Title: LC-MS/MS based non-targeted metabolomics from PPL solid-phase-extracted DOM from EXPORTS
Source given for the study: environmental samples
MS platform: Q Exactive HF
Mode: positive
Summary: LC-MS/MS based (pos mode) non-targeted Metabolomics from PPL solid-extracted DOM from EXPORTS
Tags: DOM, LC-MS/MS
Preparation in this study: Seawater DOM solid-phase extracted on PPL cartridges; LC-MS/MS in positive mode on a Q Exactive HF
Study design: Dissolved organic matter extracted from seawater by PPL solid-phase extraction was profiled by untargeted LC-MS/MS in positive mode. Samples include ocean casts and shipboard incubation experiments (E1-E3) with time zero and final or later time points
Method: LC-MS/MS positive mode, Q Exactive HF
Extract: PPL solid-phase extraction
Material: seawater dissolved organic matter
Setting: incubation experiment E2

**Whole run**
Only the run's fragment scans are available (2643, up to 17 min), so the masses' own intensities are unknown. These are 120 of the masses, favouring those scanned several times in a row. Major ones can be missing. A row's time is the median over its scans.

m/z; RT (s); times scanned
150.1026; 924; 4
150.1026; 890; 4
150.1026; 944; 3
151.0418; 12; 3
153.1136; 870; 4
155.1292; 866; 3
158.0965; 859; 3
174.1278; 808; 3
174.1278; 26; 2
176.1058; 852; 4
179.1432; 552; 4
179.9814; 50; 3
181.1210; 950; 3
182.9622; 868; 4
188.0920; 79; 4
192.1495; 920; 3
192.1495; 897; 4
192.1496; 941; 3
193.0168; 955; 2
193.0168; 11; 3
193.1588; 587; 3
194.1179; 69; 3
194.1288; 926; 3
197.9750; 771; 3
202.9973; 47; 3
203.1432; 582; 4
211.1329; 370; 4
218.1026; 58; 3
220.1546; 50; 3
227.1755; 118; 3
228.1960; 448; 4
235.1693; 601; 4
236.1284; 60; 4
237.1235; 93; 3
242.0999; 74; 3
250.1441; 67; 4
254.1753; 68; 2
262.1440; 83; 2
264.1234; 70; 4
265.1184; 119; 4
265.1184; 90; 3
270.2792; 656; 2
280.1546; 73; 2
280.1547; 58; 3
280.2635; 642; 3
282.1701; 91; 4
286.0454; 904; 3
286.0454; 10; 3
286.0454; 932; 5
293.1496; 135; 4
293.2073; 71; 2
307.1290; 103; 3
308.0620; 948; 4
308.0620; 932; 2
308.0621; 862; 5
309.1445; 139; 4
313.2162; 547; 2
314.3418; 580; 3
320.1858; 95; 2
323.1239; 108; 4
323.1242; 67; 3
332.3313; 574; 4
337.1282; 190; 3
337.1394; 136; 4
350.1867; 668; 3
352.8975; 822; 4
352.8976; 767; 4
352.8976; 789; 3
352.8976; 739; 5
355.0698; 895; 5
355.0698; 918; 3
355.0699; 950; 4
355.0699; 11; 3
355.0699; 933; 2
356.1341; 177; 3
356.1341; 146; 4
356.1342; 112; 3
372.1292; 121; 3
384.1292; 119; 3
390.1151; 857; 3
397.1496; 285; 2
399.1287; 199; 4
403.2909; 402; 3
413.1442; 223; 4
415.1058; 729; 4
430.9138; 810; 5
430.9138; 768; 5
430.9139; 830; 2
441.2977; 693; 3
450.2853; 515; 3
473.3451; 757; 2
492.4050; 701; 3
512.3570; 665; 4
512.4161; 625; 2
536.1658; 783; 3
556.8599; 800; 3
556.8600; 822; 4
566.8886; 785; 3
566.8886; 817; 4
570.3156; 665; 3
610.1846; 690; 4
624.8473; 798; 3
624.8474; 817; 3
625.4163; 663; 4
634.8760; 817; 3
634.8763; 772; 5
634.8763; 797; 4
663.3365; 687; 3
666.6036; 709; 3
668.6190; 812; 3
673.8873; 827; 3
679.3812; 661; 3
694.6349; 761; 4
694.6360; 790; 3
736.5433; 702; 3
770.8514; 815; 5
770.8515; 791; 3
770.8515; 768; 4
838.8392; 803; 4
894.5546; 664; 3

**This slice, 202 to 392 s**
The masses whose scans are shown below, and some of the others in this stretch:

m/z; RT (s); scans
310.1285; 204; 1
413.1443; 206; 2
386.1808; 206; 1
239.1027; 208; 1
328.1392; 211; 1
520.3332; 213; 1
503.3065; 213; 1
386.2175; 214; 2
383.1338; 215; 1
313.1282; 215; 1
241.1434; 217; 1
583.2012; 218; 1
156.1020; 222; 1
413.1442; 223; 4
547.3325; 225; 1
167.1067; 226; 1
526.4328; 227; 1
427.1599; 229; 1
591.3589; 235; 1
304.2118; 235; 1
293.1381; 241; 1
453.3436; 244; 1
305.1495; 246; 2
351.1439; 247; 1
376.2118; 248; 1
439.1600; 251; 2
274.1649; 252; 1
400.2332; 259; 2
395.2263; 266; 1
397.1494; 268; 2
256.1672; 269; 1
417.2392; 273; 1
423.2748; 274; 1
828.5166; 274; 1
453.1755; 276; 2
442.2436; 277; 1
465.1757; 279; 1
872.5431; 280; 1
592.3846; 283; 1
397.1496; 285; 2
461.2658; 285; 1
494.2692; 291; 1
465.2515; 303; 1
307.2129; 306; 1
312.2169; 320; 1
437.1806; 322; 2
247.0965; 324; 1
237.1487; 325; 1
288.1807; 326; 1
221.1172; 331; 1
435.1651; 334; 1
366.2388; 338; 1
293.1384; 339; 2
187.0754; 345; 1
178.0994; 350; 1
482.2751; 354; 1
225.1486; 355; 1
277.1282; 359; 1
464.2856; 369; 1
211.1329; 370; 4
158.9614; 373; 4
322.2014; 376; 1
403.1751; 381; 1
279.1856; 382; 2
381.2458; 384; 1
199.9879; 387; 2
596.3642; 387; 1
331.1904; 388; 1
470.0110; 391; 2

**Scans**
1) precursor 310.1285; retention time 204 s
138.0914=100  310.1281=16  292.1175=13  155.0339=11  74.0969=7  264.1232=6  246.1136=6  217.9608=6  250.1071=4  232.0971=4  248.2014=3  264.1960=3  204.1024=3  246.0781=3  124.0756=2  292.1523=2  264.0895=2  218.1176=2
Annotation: The ion is C15H20NO6+. Confidence 0.99.

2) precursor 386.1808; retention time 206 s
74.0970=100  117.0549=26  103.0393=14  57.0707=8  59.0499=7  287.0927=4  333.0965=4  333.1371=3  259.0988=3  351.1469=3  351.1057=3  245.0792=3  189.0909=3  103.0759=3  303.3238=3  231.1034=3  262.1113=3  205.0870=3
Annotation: Ion formula probably C18H28NO8+. Confidence 0.78.

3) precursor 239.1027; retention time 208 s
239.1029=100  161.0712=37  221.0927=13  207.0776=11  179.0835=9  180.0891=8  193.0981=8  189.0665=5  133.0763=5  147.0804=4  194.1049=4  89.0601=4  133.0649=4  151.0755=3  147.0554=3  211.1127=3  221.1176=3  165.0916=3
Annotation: Likely formula C11H14N2O4 ([M+H]+, ion C11H15N2O4+). Confidence 0.95.
Possible structures for C11H14N2O4 [M+H]+ (probability):
3-[5-(3-methoxy-3-oxopropyl)pyrazin-2-yl]propanoic acid, COC(=O)CCc1cnc(CCC(=O)O)cn1 (0.17)
none of these (0.83)

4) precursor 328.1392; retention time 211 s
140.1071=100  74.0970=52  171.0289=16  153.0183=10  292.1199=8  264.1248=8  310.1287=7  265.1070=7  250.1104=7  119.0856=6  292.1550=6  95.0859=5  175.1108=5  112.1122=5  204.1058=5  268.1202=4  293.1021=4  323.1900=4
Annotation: The ion is C15H22NO7+. Confidence 0.98.

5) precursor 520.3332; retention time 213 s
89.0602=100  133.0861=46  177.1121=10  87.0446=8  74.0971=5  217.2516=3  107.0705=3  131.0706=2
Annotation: [M+NH4]+ of undecaethylene glycol (C22H46O12); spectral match. OCCOCCOCCOCCOCCOCCOCCOCCOCCOCCOCCO. Class: Organic oxygen compounds / Organooxygen compounds.

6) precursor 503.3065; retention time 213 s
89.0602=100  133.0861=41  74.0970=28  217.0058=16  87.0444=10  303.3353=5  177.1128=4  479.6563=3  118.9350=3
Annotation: Appears at about the same time as scan 5, and the two masses fit one molecule, C22H46O12, as [M+NH4]+ there and [M+H]+ here. Likely undecaethylene glycol, OCCOCCOCCOCCOCCOCCOCCOCCOCCOCCOCCO (C22H46O12, [M+H]+). Confidence 0.84. Likely class: Organooxygen compounds.
Possible structures for C22H46O12 [M+H]+ (probability):
undecaethylene glycol, OCCOCCOCCOCCOCCOCCOCCOCCOCCOCCOCCO (0.84)
none of these (0.16)

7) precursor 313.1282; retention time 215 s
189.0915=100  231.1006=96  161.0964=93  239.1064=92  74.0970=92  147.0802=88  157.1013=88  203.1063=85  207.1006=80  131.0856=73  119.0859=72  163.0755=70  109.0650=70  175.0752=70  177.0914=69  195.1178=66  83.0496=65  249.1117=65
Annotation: The ion is C15H21O7+. Confidence 0.94.

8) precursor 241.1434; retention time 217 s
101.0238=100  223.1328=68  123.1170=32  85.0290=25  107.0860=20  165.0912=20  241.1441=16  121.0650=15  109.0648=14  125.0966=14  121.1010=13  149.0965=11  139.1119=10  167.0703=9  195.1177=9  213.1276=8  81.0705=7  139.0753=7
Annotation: Likely formula C13H20O4 ([M+H]+, ion C13H21O4+). Confidence 0.94.

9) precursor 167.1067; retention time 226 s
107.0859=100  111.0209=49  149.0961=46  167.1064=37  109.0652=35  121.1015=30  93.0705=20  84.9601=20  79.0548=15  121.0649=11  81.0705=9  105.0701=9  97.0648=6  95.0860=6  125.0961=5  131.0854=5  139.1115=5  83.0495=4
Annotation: The ion is C10H15O2+. Confidence 1.00.

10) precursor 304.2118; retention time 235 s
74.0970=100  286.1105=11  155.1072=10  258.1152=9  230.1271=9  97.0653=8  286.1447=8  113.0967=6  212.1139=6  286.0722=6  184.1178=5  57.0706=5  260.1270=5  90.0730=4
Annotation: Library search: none. Ranked ion formulas (unconfirmed): C15H30NO5+, score 0.55. Top candidate: [M+H]+ of C15H29NO5. Small ions: 155.1072 C9H15O2+, 113.0967 C7H13O+, 97.0653 C6H9O+, 74.0970 C4H12N+.

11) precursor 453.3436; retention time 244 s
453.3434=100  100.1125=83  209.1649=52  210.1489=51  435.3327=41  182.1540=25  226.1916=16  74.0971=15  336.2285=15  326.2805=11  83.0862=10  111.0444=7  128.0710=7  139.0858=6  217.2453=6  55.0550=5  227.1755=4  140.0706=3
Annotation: The ion is C24H45N4O4+. Confidence 1.00. Likely class: Lactams.

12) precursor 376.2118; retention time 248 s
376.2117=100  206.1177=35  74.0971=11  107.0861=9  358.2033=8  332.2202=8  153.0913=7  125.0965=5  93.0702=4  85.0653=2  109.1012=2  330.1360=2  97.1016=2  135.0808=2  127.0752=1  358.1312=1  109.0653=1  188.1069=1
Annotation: The ion is C21H30NO5+. Confidence 0.97.

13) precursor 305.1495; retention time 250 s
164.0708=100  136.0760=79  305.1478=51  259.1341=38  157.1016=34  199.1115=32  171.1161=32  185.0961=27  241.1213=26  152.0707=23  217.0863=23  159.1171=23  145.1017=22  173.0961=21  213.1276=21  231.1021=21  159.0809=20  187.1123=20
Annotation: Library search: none. Ranked ion formulas (unconfirmed): C16H21N2O4+, score 0.43. Small ions: 159.1171 C12H15+, 157.1016 C12H13+, 152.0707 C8H10NO2+, 145.1017 C11H13+, 136.0760 C8H10NO+. Commonly read as 136.0760 (tyrosine immonium), though other structures fit.

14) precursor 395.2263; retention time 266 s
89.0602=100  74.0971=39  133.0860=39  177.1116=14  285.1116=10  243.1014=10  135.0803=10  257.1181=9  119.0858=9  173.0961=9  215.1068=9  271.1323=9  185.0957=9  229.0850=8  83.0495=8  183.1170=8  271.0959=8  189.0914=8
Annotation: Ion formula probably C17H32N4NaO5+. The call may need more than this one scan. Confidence 0.63.

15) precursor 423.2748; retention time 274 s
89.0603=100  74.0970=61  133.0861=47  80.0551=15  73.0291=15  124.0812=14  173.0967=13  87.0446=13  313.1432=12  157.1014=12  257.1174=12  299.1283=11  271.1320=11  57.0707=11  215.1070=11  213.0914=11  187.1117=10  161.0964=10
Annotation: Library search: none. No confident formula. Small ions: 133.0861 C6H13O3+, 89.0603 C4H9O2+, 87.0446 C4H7O2+, 74.0970 C4H12N+, 73.0291 C3H5O2+. Commonly read as 133.0861 (polyethylene glycol unit), 89.0603 (polyethylene glycol unit), though other structures fit.

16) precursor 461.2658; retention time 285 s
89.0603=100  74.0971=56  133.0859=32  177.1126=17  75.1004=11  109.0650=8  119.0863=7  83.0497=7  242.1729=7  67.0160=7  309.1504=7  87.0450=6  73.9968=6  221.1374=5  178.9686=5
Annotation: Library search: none. No confident formula. Small ions: 133.0859 C6H13O3+, 119.0863 C9H11+, 109.0650 C7H9O+, 89.0603 C4H9O2+, 74.0971 C4H12N+. Commonly read as 133.0859 (polyethylene glycol unit), 89.0603 (polyethylene glycol unit), though other structures fit.

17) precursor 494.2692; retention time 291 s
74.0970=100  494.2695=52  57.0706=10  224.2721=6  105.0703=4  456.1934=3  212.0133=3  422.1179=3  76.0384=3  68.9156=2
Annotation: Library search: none. Ranked ion formulas (unconfirmed): C33H36NO3+, score 0.52. Top candidate: [M+H]+ of C33H35NO3. Small ions: 74.0970 C4H12N+.

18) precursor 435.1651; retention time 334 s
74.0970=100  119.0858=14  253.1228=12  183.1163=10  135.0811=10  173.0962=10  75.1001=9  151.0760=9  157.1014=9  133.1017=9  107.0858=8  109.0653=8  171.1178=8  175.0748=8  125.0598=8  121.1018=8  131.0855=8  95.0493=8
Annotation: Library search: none. No confident formula. Small ions: 173.0962 C12H13O+, 151.0760 C9H11O2+, 135.0811 C9H11O+, 119.0858 C9H11+, 74.0970 C4H12N+.

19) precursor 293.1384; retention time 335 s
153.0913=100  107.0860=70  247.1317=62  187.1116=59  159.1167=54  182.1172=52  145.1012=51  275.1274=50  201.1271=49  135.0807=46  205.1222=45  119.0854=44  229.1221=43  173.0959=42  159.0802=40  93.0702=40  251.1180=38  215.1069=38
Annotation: Likely formula C16H20O5 ([M+H]+, ion C16H21O5+). Confidence 0.79.

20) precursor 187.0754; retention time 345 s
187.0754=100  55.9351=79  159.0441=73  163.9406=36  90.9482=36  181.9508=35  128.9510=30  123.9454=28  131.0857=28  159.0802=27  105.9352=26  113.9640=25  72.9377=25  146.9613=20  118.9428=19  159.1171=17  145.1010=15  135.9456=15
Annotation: The ion is C12H11O2+. Much of the strong signal is not assigned to this ion.

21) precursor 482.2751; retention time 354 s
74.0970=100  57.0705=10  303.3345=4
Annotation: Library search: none. Ranked ion formulas (unconfirmed): C25H40NO8+, score 0.71. Small ions: 74.0970 C4H12N+, 57.0705 C4H9+.

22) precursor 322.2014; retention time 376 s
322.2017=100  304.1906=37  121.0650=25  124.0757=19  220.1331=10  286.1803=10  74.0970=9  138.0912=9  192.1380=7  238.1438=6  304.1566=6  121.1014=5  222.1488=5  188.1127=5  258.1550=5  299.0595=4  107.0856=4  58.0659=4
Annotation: The ion is C18H28NO4+. Confidence 0.99.

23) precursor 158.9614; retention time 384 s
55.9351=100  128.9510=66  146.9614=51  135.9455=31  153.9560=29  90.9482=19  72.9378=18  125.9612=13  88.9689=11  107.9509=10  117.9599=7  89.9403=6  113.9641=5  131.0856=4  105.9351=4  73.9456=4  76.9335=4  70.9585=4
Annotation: Likely salt cluster ion. Confidence 0.80.

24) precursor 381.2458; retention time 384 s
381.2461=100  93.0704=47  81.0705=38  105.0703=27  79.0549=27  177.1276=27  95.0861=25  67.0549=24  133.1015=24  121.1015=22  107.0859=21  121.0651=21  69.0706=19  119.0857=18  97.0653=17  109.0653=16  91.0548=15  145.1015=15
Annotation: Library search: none. No confident formula. Small ions: 105.0703 C8H9+, 95.0861 C7H11+, 93.0704 C7H9+, 81.0705 C6H9+, 79.0549 C6H7+.

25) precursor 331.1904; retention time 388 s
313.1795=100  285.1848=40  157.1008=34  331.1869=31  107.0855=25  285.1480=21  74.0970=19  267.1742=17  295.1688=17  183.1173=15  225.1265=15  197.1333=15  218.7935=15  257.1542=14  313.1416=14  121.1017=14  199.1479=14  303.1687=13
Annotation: The ion is C20H27O4+. Confidence 1.00.

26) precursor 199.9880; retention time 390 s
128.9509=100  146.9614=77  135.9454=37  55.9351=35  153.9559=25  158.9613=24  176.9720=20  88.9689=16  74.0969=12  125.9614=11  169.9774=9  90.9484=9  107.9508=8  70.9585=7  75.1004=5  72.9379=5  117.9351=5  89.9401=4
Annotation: Likely inorganic or metal-containing ion. Confidence 0.80.

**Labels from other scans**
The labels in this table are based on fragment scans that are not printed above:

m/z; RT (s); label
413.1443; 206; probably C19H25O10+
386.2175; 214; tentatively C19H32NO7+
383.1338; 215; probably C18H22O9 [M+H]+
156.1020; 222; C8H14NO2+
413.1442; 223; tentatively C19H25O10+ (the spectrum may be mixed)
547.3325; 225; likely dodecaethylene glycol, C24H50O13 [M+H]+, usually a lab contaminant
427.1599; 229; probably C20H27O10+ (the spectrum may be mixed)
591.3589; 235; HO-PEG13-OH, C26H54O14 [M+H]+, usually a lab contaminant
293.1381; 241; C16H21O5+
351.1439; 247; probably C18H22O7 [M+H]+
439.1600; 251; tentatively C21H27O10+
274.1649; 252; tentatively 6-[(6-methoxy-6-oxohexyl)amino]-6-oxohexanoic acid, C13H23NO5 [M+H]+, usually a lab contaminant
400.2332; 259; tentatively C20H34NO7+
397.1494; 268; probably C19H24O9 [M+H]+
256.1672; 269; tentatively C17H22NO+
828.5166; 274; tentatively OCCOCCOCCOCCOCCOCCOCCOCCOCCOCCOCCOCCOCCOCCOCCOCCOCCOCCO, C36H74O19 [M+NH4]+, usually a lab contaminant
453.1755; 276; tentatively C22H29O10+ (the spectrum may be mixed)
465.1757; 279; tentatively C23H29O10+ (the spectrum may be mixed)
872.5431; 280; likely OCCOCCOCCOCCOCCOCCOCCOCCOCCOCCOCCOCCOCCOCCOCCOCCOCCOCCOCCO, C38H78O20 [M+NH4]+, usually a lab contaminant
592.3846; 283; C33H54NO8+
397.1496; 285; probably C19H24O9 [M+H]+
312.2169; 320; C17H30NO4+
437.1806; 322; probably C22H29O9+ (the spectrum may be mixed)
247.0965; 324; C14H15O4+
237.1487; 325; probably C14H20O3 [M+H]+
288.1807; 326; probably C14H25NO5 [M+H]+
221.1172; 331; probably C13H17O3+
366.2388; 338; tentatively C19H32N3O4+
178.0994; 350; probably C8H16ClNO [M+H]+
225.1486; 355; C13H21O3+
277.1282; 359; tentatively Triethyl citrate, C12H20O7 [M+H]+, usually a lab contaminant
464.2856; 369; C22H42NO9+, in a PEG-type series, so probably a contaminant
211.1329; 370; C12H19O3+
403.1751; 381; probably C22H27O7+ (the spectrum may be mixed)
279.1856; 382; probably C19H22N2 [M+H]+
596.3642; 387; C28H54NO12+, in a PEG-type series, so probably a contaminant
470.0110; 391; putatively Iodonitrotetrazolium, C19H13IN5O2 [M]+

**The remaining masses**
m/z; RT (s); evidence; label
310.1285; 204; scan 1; C15H20NO6+
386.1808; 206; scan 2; tentatively C18H28NO8+
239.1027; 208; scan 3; probably C11H14N2O4 [M+H]+
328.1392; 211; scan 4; C15H22NO7+
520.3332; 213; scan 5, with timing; probably [M+NH4]+ of the molecule that gives 503.3065 (likely undecaethylene glycol), usually a lab contaminant
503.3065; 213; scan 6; likely undecaethylene glycol, C22H46O12 [M+H]+, usually a lab contaminant
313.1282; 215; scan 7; C15H21O7+
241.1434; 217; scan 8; probably C13H20O4 [M+H]+
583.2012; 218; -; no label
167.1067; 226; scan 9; C10H15O2+
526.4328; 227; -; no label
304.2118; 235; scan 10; no label
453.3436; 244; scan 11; C24H45N4O4+
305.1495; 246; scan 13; no label
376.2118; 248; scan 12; C21H30NO5+
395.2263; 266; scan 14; tentatively C17H32N4NaO5+
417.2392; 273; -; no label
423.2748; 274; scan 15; no label
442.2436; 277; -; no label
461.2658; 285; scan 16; no label
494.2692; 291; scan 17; no label
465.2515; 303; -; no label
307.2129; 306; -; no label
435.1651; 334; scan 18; no label
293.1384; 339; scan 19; probably C16H20O5 [M+H]+
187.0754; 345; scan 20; probably C12H11O2+ (the spectrum may be mixed)
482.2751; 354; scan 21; no label
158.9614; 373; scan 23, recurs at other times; probably a salt cluster ion (perhaps background, or a peak's tail)
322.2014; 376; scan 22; C18H28NO4+
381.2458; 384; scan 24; no label
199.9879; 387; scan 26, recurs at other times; probably an inorganic or metal-containing ion (perhaps background, or a peak's tail)
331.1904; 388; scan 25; C20H27O4+

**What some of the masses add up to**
- At 213 s, 2 masses probably come from one molecule, likely undecaethylene glycol (C22H46O12), usually a lab contaminant: 503.3065 [M+H]+ and 520.3332 [M+NH4]+.